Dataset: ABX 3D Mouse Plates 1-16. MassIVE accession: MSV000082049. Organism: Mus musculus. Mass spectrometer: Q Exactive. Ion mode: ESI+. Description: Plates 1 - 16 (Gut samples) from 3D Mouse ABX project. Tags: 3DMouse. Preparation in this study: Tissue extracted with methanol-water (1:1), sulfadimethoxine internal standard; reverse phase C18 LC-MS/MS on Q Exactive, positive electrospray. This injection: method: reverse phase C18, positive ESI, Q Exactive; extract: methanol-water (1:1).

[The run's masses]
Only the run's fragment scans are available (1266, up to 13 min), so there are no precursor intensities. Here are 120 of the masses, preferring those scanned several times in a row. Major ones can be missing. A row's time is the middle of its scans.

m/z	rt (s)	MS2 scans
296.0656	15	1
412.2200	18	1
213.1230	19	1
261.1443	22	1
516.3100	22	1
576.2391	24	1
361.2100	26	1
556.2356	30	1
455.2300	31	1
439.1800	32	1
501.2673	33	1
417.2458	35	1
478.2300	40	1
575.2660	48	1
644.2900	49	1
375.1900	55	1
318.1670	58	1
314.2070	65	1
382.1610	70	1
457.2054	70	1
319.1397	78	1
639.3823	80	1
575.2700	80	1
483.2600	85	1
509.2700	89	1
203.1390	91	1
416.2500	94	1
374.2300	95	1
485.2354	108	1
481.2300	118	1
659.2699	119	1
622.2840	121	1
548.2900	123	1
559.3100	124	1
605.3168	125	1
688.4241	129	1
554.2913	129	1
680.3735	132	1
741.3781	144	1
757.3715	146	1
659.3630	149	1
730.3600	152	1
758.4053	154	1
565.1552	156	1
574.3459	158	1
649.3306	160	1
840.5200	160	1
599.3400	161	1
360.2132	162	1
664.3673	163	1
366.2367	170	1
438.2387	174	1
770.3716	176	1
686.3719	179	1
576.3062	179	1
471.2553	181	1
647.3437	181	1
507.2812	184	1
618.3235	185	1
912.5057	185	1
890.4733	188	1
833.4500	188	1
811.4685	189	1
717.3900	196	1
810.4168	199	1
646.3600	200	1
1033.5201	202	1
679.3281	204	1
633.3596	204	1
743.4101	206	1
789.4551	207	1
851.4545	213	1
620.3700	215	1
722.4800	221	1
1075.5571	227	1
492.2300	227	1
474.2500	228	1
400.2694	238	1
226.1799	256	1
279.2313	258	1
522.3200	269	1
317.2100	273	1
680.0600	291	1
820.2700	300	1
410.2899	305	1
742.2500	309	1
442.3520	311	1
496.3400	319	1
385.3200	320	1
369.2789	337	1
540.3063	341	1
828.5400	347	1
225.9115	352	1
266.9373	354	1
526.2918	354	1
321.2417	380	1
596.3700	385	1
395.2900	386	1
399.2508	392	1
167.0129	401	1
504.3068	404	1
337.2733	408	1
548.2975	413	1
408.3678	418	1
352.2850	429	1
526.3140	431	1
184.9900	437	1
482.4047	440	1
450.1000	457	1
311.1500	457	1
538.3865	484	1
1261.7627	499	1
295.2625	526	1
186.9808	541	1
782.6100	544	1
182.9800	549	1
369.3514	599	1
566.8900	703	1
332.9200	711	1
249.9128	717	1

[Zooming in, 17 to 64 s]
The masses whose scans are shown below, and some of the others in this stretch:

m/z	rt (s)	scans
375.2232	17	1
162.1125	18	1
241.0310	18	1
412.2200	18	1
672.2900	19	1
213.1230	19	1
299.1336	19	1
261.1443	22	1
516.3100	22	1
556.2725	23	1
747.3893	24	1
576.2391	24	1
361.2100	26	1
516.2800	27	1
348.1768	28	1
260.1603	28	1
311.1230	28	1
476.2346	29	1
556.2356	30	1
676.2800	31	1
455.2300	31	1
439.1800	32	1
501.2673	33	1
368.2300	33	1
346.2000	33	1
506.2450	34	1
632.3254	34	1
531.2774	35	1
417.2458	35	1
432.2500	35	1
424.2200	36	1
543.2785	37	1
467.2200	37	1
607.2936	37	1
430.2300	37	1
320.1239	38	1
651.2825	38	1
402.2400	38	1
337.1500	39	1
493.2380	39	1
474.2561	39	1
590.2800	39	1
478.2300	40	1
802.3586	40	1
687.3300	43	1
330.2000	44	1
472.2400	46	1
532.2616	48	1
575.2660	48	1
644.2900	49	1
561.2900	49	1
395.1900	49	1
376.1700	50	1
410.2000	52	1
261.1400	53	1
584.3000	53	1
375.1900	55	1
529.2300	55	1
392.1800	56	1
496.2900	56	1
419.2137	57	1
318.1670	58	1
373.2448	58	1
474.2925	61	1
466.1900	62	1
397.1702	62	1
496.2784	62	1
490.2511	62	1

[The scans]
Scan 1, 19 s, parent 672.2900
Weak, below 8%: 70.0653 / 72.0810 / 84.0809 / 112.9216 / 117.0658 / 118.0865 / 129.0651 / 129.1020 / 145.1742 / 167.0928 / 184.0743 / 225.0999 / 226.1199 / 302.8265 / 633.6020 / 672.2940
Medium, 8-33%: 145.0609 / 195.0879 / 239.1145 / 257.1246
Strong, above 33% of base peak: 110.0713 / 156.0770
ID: Low-mass fragments fit 167.0928 C7H11N4O+, 156.0770 C6H10N3O2+, 145.0609 C5H9N2O3+, 118.0865 C5H12NO2+, 117.0658 C4H9N2O2+, 110.0713 C5H8N3+, 72.0810 C4H10N+, 70.0653 C4H8N+. Possible markers: 110.0713 (histidine immonium). Formula: undetermined. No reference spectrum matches.

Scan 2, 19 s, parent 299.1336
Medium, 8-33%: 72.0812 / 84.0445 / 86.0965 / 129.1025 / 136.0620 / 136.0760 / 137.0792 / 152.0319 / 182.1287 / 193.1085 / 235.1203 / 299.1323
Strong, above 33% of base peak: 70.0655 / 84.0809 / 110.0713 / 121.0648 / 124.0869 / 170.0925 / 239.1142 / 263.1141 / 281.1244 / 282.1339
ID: Losses from the precursor: H2O to 281.1244, C5H7NO3 to 170.0925. Low-mass fragments fit 170.0925 C7H12N3O2+, 136.0760 C8H10NO+, 136.0620 C5H6N5+, 124.0869 C6H10N3+, 110.0713 C5H8N3+, 86.0965 C5H12N+, 84.0809 C5H10N+, 84.0445 C4H6NO+, 72.0812 C4H10N+, 70.0655 C4H8N+. Possible markers: 136.0760 (tyrosine immonium), 136.0620 (protonated adenine), 110.0713 (histidine immonium). Candidate ion formulas, none certain: C12H19N4O5+, score 0.40. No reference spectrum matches.

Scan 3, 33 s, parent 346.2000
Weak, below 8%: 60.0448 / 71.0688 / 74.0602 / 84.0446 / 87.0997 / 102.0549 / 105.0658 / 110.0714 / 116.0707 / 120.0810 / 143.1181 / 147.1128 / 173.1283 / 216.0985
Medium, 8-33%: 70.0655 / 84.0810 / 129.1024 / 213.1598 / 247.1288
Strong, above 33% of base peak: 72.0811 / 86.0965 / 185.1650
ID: Low-mass fragments fit 110.0714 C5H8N3+, 105.0658 C3H9N2O2+, 86.0965 C5H12N+, 84.0810 C5H10N+, 84.0446 C4H6NO+, 74.0602 C3H8NO+, 72.0811 C4H10N+, 70.0655 C4H8N+, 60.0448 C2H6NO+. Possible markers: 86.0965 (leucine or isoleucine immonium), 70.0655 (proline immonium). Formula: undetermined. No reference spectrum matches.

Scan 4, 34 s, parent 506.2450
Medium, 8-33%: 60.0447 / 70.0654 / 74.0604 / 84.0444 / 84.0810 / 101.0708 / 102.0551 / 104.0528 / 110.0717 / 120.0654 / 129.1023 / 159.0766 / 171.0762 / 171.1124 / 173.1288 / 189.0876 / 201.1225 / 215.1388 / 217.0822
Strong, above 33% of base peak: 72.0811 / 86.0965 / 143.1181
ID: Tentative composition C20H36N5O10+.
Annotated peaks:
m/z 60.0447 C2H6NO+
m/z 70.0654 C4H8N+
m/z 72.0811 C4H10N+
m/z 74.0604 C3H8NO+
m/z 84.0444 C4H6NO+
m/z 84.0810 C5H10N+
m/z 86.0965 C5H12N+
m/z 101.0708 C4H9N2O+
m/z 102.0551 C4H8NO2+
m/z 110.0717 C5H8N3+
m/z 120.0654 C4H10NO3+
m/z 143.1181 C7H15N2O+
m/z 159.0766 C6H11N2O3+
m/z 171.0762 C7H11N2O3+
m/z 171.1124 C8H15N2O2+
m/z 173.1288 C8H17N2O2+
m/z 189.0876 C7H13N2O4+
m/z 215.1388 C10H19N2O3+
m/z 217.0822 C8H13N2O5+

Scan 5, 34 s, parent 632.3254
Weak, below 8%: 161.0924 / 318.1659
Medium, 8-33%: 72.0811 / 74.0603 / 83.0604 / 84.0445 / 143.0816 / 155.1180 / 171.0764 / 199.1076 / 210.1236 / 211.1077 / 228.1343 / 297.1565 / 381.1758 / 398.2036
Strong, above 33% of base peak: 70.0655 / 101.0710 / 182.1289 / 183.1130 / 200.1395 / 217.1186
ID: Ion C26H46N7O11+, likely [M+H]+ of C26H45N7O11; structure open.
Possible structures for C26H45N7O11 [M+H]+ (probability):
CC(C)C(NC(=O)C(N)CCC(N)=O)C(=O)NC(CO)C(=O)NC(C(=O)N1CCCC1C(=O)NC(C(=O)O)C(C)O)C(C)O (in silico) 15%
other 85%
Annotated peaks:
m/z 70.0655 C4H8N+
m/z 72.0811 C4H10N+
m/z 74.0603 C3H8NO+
m/z 83.0604 C4H7N2+
m/z 84.0445 C4H6NO+
m/z 101.0710 C4H9N2O+
m/z 143.0816 C6H11N2O2+
m/z 155.1180 C8H15N2O+
m/z 161.0924 C6H13N2O3+
m/z 171.0764 C7H11N2O3+
m/z 182.1289 C9H16N3O+
m/z 183.1130 C9H15N2O2+
m/z 199.1076 C9H15N2O3+
m/z 200.1395 C9H18N3O2+
m/z 210.1236 C10H16N3O2+
m/z 211.1077 C10H15N2O3+
m/z 217.1186 C9H17N2O4+
m/z 228.1343 C10H18N3O3+
m/z 297.1565 C13H21N4O4+
m/z 318.1659 C13H24N3O6+

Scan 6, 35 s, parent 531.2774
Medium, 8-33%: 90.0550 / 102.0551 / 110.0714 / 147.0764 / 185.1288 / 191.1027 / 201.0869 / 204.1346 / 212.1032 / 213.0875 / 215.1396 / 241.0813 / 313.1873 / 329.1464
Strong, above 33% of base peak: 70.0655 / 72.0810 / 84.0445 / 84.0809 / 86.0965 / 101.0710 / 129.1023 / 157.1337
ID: Tentative composition C22H39N6O9+. This spectrum alone may not be enough to confirm it.
Annotated peaks:
m/z 70.0655 C4H8N+
m/z 72.0810 C4H10N+
m/z 84.0445 C4H6NO+
m/z 84.0809 C5H10N+
m/z 86.0965 C5H12N+
m/z 90.0550 C3H8NO2+
m/z 101.0710 C4H9N2O+
m/z 102.0551 C4H8NO2+
m/z 110.0714 C5H8N3+
m/z 147.0764 C5H11N2O3+
m/z 157.1337 C8H17N2O+
m/z 185.1288 C9H17N2O2+
m/z 191.1027 C7H15N2O4+
m/z 201.0869 C8H13N2O4+
m/z 204.1346 C8H18N3O3+
m/z 212.1032 C9H14N3O3+
m/z 215.1396 C10H19N2O3+
m/z 241.0813 C10H13N2O5+
m/z 313.1873 C14H25N4O4+
m/z 329.1464 C13H21N4O6+

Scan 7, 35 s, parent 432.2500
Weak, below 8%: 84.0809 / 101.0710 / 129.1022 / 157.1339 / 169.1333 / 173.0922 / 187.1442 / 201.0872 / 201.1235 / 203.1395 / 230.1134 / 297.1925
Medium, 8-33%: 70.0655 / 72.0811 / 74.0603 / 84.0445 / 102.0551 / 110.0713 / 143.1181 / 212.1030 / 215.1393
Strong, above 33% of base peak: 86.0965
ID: Low-mass fragments fit 173.0922 C7H13N2O3+, 157.1339 C8H17N2O+, 143.1181 C7H15N2O+, 110.0713 C5H8N3+, 102.0551 C4H8NO2+, 101.0710 C4H9N2O+, 86.0965 C5H12N+, 84.0809 C5H10N+, 84.0445 C4H6NO+, 74.0603 C3H8NO+, 72.0811 C4H10N+, 70.0655 C4H8N+. Possible markers: 110.0713 (histidine immonium), 86.0965 (leucine or isoleucine immonium), 70.0655 (proline immonium). Formula: undetermined. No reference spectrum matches.

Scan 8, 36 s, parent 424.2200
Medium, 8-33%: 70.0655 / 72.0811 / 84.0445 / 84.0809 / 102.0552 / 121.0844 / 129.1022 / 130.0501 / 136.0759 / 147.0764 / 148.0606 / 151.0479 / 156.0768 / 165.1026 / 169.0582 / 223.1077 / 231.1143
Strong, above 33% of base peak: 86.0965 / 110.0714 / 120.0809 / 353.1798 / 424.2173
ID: Low-mass fragments fit 165.1026 C9H13N2O+, 156.0768 C6H10N3O2+, 148.0606 C5H10NO4+, 147.0764 C5H11N2O3+, 136.0759 C8H10NO+, 130.0501 C5H8NO3+, 120.0809 C8H10N+, 110.0714 C5H8N3+, 102.0552 C4H8NO2+, 86.0965 C5H12N+, 84.0809 C5H10N+, 84.0445 C4H6NO+, 72.0811 C4H10N+, 70.0655 C4H8N+. Possible markers: 136.0759 (tyrosine immonium), 120.0809 (phenylalanine immonium), 110.0714 (histidine immonium). Formula: undetermined. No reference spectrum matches.

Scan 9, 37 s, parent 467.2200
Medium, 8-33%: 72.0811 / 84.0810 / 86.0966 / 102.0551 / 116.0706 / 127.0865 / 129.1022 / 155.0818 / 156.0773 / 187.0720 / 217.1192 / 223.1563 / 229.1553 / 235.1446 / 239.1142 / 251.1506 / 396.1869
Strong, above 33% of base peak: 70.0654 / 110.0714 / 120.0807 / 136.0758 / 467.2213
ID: Tentative composition C18H32N6NaO7+. This ion alone may not settle the call.
Annotated peaks:
m/z 70.0654 C4H8N+
m/z 72.0811 C4H10N+
m/z 84.0810 C5H10N+
m/z 86.0966 C5H12N+
m/z 102.0551 C4H8NO2+
m/z 110.0714 C5H8N3+
m/z 116.0706 C5H10NO2+
m/z 120.0807 C8H10N+
m/z 127.0865 C6H11N2O+
m/z 136.0758 C8H10NO+
m/z 155.0818 C7H11N2O2+
m/z 156.0773 C6H10N3O2+
m/z 223.1563 C11H19N4O+
m/z 229.1553 C11H21N2O3+
m/z 235.1446 C13H19N2O2+
m/z 239.1142 C10H15N4O3+
m/z 251.1506 C12H19N4O2+
m/z 467.2213 precursor

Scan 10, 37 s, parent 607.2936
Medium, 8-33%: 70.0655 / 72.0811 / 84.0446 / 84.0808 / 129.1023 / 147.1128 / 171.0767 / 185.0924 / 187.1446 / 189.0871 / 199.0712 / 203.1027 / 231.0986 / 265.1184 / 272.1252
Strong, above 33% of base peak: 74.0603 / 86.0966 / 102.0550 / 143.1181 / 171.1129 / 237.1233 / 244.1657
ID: Low-mass fragments fit 171.1129 C8H15N2O2+, 171.0767 C7H11N2O3+, 147.1128 C6H15N2O2+, 143.1181 C7H15N2O+, 102.0550 C4H8NO2+, 86.0966 C5H12N+, 84.0808 C5H10N+, 84.0446 C4H6NO+, 74.0603 C3H8NO+, 72.0811 C4H10N+, 70.0655 C4H8N+. Possible markers: 86.0966 (leucine or isoleucine immonium), 84.0808 (lysine or pipecolate immonium), 84.0446 (glutamate or glutamine fragment). Candidate ion formulas, none certain: C24H43N6O12+, score 0.13. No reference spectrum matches.

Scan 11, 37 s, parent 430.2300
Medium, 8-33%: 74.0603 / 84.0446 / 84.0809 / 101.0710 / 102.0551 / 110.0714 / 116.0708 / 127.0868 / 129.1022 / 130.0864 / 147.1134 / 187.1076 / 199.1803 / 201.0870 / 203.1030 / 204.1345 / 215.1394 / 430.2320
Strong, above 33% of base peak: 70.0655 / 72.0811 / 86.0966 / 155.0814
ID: Tentative composition C18H32N5O7+.
Annotated peaks:
m/z 70.0655 C4H8N+
m/z 72.0811 C4H10N+
m/z 74.0603 C3H8NO+
m/z 84.0446 C4H6NO+
m/z 84.0809 C5H10N+
m/z 86.0966 C5H12N+
m/z 101.0710 C4H9N2O+
m/z 102.0551 C4H8NO2+
m/z 110.0714 C5H8N3+
m/z 116.0708 C5H10NO2+
m/z 127.0868 C6H11N2O+
m/z 130.0864 C6H12NO2+
m/z 147.1134 C6H15N2O2+
m/z 155.0814 C7H11N2O2+
m/z 187.1076 C8H15N2O3+
m/z 199.1803 C11H23N2O+
m/z 201.0870 C8H13N2O4+
m/z 203.1030 C8H15N2O4+
m/z 204.1345 C8H18N3O3+
m/z 215.1394 C10H19N2O3+
m/z 430.2320 precursor

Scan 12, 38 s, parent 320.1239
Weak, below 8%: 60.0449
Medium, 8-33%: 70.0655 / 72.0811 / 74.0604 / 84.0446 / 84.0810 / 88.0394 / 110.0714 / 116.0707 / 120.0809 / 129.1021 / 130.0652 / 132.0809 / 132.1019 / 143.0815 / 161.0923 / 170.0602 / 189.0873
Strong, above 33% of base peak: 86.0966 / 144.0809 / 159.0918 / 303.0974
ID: [M+H]+ of C15H17N3O5; probably Tryptophyl-Aspartate, NC(Cc1c[nH]c2ccccc12)C(=O)NC(CC(=O)O)C(=O)O or a near isomer.
Annotated peaks:
m/z 60.0449 C2H6NO+
m/z 70.0655 C4H8N+
m/z 72.0811 C4H10N+
m/z 74.0604 C3H8NO+
m/z 84.0446 C4H6NO+
m/z 84.0810 C5H10N+
m/z 86.0966 C5H12N+
m/z 88.0394 C3H6NO2+
m/z 110.0714 C5H8N3+
m/z 116.0707 C5H10NO2+
m/z 120.0809 C8H10N+
m/z 130.0652 C9H8N+
m/z 132.0809 C9H10N+
m/z 143.0815 C6H11N2O2+
m/z 144.0809 C10H10N+
m/z 159.0918 C10H11N2+
m/z 161.0923 C6H13N2O3+
m/z 170.0602 C11H8NO+
m/z 189.0873 C7H13N2O4+
m/z 303.0974 C15H15N2O5+

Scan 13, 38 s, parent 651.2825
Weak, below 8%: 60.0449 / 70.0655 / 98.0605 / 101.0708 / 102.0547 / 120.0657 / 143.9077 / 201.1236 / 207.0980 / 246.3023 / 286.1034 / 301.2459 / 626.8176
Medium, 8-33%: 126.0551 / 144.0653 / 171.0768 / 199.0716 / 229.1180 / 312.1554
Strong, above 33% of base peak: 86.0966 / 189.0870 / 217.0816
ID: Low-mass fragments fit 171.0768 C7H11N2O3+, 144.0653 C6H10NO3+, 126.0551 C6H8NO2+, 120.0657 C4H10NO3+, 101.0708 C4H9N2O+, 86.0966 C5H12N+, 70.0655 C4H8N+. Possible markers: 86.0966 (leucine or isoleucine immonium). Formula: undetermined. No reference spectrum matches.

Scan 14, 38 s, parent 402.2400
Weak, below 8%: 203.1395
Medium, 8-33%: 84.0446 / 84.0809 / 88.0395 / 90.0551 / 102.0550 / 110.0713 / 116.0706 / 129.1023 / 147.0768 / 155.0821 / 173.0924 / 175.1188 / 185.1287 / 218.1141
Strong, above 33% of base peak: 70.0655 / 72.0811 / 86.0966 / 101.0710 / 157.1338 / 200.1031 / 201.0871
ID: Low-mass fragments fit 173.0924 C7H13N2O3+, 157.1338 C8H17N2O+, 147.0768 C5H11N2O3+, 116.0706 C5H10NO2+, 110.0713 C5H8N3+, 102.0550 C4H8NO2+, 101.0710 C4H9N2O+, 90.0551 C3H8NO2+, 88.0395 C3H6NO2+, 86.0966 C5H12N+, 84.0809 C5H10N+, 84.0446 C4H6NO+, 72.0811 C4H10N+, 70.0655 C4H8N+. Possible markers: 86.0966 (leucine or isoleucine immonium), 84.0809 (lysine or pipecolate immonium), 84.0446 (glutamate or glutamine fragment). Formula: undetermined. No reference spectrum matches.

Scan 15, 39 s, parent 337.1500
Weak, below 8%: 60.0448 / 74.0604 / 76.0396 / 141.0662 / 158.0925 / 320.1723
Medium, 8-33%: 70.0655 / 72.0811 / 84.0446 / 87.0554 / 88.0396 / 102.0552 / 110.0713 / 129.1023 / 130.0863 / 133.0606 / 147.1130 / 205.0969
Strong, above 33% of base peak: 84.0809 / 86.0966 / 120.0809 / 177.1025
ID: [M+H]+ of C15H20N4O5; a weak lead is NCC(=O)NC(Cc1ccccc1)C(=O)NCC(=O)NCC(=O)O or something close to it.
Annotated peaks:
m/z 60.0448 C2H6NO+
m/z 70.0655 C4H8N+
m/z 72.0811 C4H10N+
m/z 74.0604 C3H8NO+
m/z 76.0396 C2H6NO2+
m/z 84.0446 C4H6NO+
m/z 84.0809 C5H10N+
m/z 86.0966 C5H12N+
m/z 87.0554 C3H7N2O+
m/z 88.0396 C3H6NO2+
m/z 102.0552 C4H8NO2+
m/z 110.0713 C5H8N3+
m/z 120.0809 C8H10N+
m/z 130.0863 C6H12NO2+
m/z 133.0606 C4H9N2O3+
m/z 141.0662 C6H9N2O2+
m/z 147.1130 C6H15N2O2+
m/z 158.0925 C6H12N3O2+
m/z 177.1025 C10H13N2O+
m/z 205.0969 C11H13N2O2+

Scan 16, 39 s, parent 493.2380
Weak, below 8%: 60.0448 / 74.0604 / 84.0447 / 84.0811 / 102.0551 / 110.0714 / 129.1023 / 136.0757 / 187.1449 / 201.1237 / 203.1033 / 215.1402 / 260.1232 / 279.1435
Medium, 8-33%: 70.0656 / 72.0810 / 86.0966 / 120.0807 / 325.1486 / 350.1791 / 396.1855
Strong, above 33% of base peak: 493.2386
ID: Ion C20H34N6NaO7+, likely [M+Na]+ of C20H34N6O7; structure open. A better scan would help confirm this.
Annotated peaks:
m/z 60.0448 C2H6NO+
m/z 70.0656 C4H8N+
m/z 72.0810 C4H10N+
m/z 74.0604 C3H8NO+
m/z 84.0447 C4H6NO+
m/z 84.0811 C5H10N+
m/z 86.0966 C5H12N+
m/z 102.0551 C4H8NO2+
m/z 110.0714 C5H8N3+
m/z 120.0807 C8H10N+
m/z 136.0757 C8H10NO+
m/z 201.1237 C9H17N2O3+
m/z 215.1402 C13H20NaO+
m/z 325.1486 C12H22N4NaO5+
m/z 350.1791 C14H25N5NaO4+
m/z 396.1855 C15H27N5NaO6+
m/z 493.2386 precursor

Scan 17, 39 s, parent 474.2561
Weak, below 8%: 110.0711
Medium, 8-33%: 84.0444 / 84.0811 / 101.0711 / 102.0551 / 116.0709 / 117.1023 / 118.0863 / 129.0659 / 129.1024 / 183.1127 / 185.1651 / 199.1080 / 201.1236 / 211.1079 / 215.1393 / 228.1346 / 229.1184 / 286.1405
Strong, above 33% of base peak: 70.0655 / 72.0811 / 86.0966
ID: Ion C20H36N5O8+, likely [M+H]+ of C20H35N5O8; structure open. A better scan would help confirm this.
Annotated peaks:
m/z 70.0655 C4H8N+
m/z 72.0811 C4H10N+
m/z 84.0444 C4H6NO+
m/z 84.0811 C5H10N+
m/z 86.0966 C5H12N+
m/z 101.0711 C4H9N2O+
m/z 102.0551 C4H8NO2+
m/z 110.0711 C5H8N3+
m/z 116.0709 C5H10NO2+
m/z 117.1023 C5H13N2O+
m/z 118.0863 C5H12NO2+
m/z 129.0659 C5H9N2O2+
m/z 183.1127 C9H15N2O2+
m/z 185.1651 C10H21N2O+
m/z 199.1080 C9H15N2O3+
m/z 201.1236 C9H17N2O3+
m/z 211.1079 C10H15N2O3+
m/z 215.1393 C10H19N2O3+
m/z 228.1346 C10H18N3O3+
m/z 229.1184 C10H17N2O4+
m/z 286.1405 C12H20N3O5+

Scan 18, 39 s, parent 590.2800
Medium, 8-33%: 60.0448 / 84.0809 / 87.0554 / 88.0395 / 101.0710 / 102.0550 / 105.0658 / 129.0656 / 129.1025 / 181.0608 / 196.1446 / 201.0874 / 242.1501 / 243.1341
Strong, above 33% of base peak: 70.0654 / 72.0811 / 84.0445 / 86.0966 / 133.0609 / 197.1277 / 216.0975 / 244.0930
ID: Low-mass fragments fit 129.0656 C5H9N2O2+, 105.0658 C3H9N2O2+, 102.0550 C4H8NO2+, 101.0710 C4H9N2O+, 88.0395 C3H6NO2+, 87.0554 C3H7N2O+, 86.0966 C5H12N+, 84.0809 C5H10N+, 84.0445 C4H6NO+, 72.0811 C4H10N+, 70.0654 C4H8N+, 60.0448 C2H6NO+. Possible markers: 86.0966 (leucine or isoleucine immonium), 84.0809 (lysine or pipecolate immonium), 84.0445 (glutamate or glutamine fragment). Formula: undetermined. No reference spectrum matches.

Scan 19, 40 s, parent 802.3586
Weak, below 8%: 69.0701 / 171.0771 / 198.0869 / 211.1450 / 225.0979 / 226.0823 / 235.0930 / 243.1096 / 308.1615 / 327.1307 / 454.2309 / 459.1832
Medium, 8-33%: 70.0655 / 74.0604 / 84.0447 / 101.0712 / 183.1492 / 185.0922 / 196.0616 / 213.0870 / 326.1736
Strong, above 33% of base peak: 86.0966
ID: Ion C32H52N9O15+, likely [M+H]+ of C32H51N9O15; structure open.
Possible structures for C32H51N9O15 [M+H]+ (probability):
CCC(C)C(NC(=O)C1CCCN1C(=O)C(N)CC(=O)O)C(=O)NC(CCC(N)=O)C(=O)NC(CC(N)=O)C(=O)NC(C(=O)NC(CC(=O)O)C(=O)O)C(C)O (in silico) 17%
other 83%
Annotated peaks:
m/z 70.0655 C4H8N+
m/z 74.0604 C3H8NO+
m/z 84.0447 C4H6NO+
m/z 86.0966 C5H12N+
m/z 101.0712 C4H9N2O+
m/z 171.0771 C7H11N2O3+
m/z 183.1492 C10H19N2O+
m/z 185.0922 C8H13N2O3+
m/z 196.0616 C10H6N5+
m/z 213.0870 C9H13N2O4+
m/z 226.0823 C9H12N3O4+

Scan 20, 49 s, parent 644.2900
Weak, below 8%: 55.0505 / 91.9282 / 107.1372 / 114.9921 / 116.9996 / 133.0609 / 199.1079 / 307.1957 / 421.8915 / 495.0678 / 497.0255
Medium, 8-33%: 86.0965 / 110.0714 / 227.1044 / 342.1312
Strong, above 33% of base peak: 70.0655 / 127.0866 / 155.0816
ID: Low-mass fragments fit 155.0816 C7H11N2O2+, 127.0866 C6H11N2O+, 110.0714 C5H8N3+, 86.0965 C5H12N+, 70.0655 C4H8N+. Possible markers: 70.0655 (proline immonium). Formula: undetermined. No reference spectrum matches.

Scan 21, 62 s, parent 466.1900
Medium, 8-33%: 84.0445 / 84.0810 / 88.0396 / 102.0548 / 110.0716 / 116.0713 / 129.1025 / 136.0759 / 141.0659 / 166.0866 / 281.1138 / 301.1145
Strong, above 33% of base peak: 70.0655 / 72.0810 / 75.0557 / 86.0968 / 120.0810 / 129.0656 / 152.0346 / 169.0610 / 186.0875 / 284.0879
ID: Low-mass fragments fit 169.0610 C7H9N2O3+, 141.0659 C6H9N2O2+, 136.0759 C8H10NO+, 129.0656 C5H9N2O2+, 120.0810 C8H10N+, 116.0713 C5H10NO2+, 102.0548 C4H8NO2+, 88.0396 C3H6NO2+, 86.0968 C5H12N+, 84.0810 C5H10N+, 84.0445 C4H6NO+, 75.0557 C2H7N2O+, 72.0810 C4H10N+, 70.0655 C4H8N+. Possible markers: 136.0759 (tyrosine immonium), 120.0810 (phenylalanine immonium), 86.0968 (leucine or isoleucine immonium). Formula: undetermined. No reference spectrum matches.

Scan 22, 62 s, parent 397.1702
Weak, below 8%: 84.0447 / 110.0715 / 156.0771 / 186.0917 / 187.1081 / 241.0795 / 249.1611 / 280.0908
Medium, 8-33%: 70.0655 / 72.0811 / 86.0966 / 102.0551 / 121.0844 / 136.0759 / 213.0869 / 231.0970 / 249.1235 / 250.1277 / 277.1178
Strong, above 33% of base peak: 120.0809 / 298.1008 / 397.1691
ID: Low-mass fragments fit 136.0759 C8H10NO+, 120.0809 C8H10N+, 110.0715 C5H8N3+, 102.0551 C4H8NO2+, 86.0966 C5H12N+, 84.0447 C4H6NO+, 72.0811 C4H10N+, 70.0655 C4H8N+. Possible markers: 136.0759 (tyrosine immonium), 120.0809 (phenylalanine immonium), 86.0966 (leucine or isoleucine immonium). Formula: undetermined. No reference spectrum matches.

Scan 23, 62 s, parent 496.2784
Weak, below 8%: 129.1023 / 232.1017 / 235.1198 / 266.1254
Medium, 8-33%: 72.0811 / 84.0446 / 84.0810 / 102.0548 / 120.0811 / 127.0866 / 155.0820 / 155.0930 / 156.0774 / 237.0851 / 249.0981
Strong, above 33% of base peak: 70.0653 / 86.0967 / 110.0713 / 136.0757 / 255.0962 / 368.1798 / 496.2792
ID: Low-mass fragments fit 155.0930 C6H11N4O+, 155.0820 C7H11N2O2+, 136.0757 C8H10NO+, 127.0866 C6H11N2O+, 120.0811 C8H10N+, 110.0713 C5H8N3+, 102.0548 C4H8NO2+, 86.0967 C5H12N+, 84.0810 C5H10N+, 84.0446 C4H6NO+, 72.0811 C4H10N+, 70.0653 C4H8N+. Possible markers: 136.0757 (tyrosine immonium), 120.0811 (phenylalanine immonium), 110.0713 (histidine immonium). Formula: undetermined. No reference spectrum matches.

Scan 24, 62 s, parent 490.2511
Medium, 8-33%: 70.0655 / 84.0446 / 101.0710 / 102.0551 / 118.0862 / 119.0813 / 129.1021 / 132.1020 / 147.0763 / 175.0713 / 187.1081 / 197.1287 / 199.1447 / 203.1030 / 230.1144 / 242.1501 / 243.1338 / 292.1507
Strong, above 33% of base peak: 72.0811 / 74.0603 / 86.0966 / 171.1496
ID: Tentative composition C20H36N5O9+.
Annotated peaks:
m/z 70.0655 C4H8N+
m/z 72.0811 C4H10N+
m/z 74.0603 C3H8NO+
m/z 84.0446 C4H6NO+
m/z 86.0966 C5H12N+
m/z 101.0710 C4H9N2O+
m/z 102.0551 C4H8NO2+
m/z 118.0862 C5H12NO2+
m/z 119.0813 C4H11N2O2+
m/z 132.1020 C6H14NO2+
m/z 147.0763 C5H11N2O3+
m/z 171.1496 C9H19N2O+
m/z 175.0713 C6H11N2O4+
m/z 187.1081 C8H15N2O3+
m/z 197.1287 C10H17N2O2+
m/z 199.1447 C10H19N2O2+
m/z 203.1030 C8H15N2O4+
m/z 230.1144 C9H16N3O4+
m/z 242.1501 C11H20N3O3+
m/z 243.1338 C11H19N2O4+
m/z 292.1507 C11H22N3O6+

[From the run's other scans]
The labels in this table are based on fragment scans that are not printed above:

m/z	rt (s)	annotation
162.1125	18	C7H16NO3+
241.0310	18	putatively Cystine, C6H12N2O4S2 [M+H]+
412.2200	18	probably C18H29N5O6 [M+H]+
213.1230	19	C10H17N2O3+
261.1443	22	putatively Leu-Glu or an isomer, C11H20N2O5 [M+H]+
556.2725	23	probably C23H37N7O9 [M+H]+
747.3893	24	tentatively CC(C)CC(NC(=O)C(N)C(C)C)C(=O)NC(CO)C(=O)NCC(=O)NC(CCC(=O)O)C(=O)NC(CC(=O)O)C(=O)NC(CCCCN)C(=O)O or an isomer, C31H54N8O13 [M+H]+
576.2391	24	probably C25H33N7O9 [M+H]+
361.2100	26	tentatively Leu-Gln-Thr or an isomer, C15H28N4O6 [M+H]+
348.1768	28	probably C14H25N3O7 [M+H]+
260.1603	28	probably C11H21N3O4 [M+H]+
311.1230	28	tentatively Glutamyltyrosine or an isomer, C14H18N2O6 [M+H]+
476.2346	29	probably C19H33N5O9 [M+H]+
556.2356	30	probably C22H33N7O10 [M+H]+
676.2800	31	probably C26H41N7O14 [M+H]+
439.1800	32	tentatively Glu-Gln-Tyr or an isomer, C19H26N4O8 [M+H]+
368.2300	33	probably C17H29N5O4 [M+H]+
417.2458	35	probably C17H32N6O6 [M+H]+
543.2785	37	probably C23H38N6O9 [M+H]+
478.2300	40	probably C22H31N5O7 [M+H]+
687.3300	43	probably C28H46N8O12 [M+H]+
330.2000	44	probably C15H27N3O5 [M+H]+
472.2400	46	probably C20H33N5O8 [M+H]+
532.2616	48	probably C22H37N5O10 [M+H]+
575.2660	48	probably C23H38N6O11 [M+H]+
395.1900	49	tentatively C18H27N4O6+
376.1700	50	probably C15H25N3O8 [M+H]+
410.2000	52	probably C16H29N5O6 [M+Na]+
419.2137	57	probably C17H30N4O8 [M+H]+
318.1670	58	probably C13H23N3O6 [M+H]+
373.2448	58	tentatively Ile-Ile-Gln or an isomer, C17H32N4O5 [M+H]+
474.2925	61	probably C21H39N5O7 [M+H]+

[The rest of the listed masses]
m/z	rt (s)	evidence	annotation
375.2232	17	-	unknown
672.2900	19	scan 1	unknown
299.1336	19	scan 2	unknown
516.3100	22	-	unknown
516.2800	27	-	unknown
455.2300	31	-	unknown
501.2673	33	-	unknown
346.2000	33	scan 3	unknown
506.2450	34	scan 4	tentatively C20H36N5O10+
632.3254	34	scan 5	probably C26H45N7O11 [M+H]+
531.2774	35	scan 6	tentatively C22H39N6O9+
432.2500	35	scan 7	unknown
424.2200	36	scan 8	unknown
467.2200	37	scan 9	tentatively C18H32N6NaO7+
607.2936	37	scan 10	unknown
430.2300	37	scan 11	tentatively C18H32N5O7+
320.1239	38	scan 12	likely Tryptophyl-Aspartate or an isomer, C15H17N3O5 [M+H]+
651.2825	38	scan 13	unknown
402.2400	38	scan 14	unknown
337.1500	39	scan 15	tentatively NCC(=O)NC(Cc1ccccc1)C(=O)NCC(=O)NCC(=O)O or an isomer, C15H20N4O5 [M+H]+
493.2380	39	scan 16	probably C20H34N6O7 [M+Na]+
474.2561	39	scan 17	probably C20H35N5O8 [M+H]+
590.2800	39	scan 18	unknown
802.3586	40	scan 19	probably C32H51N9O15 [M+H]+
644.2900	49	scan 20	unknown
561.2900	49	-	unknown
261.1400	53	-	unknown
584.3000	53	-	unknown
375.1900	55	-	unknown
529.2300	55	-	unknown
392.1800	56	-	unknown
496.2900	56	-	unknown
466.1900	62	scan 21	unknown
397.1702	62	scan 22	unknown
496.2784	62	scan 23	unknown
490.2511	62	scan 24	tentatively C20H36N5O9+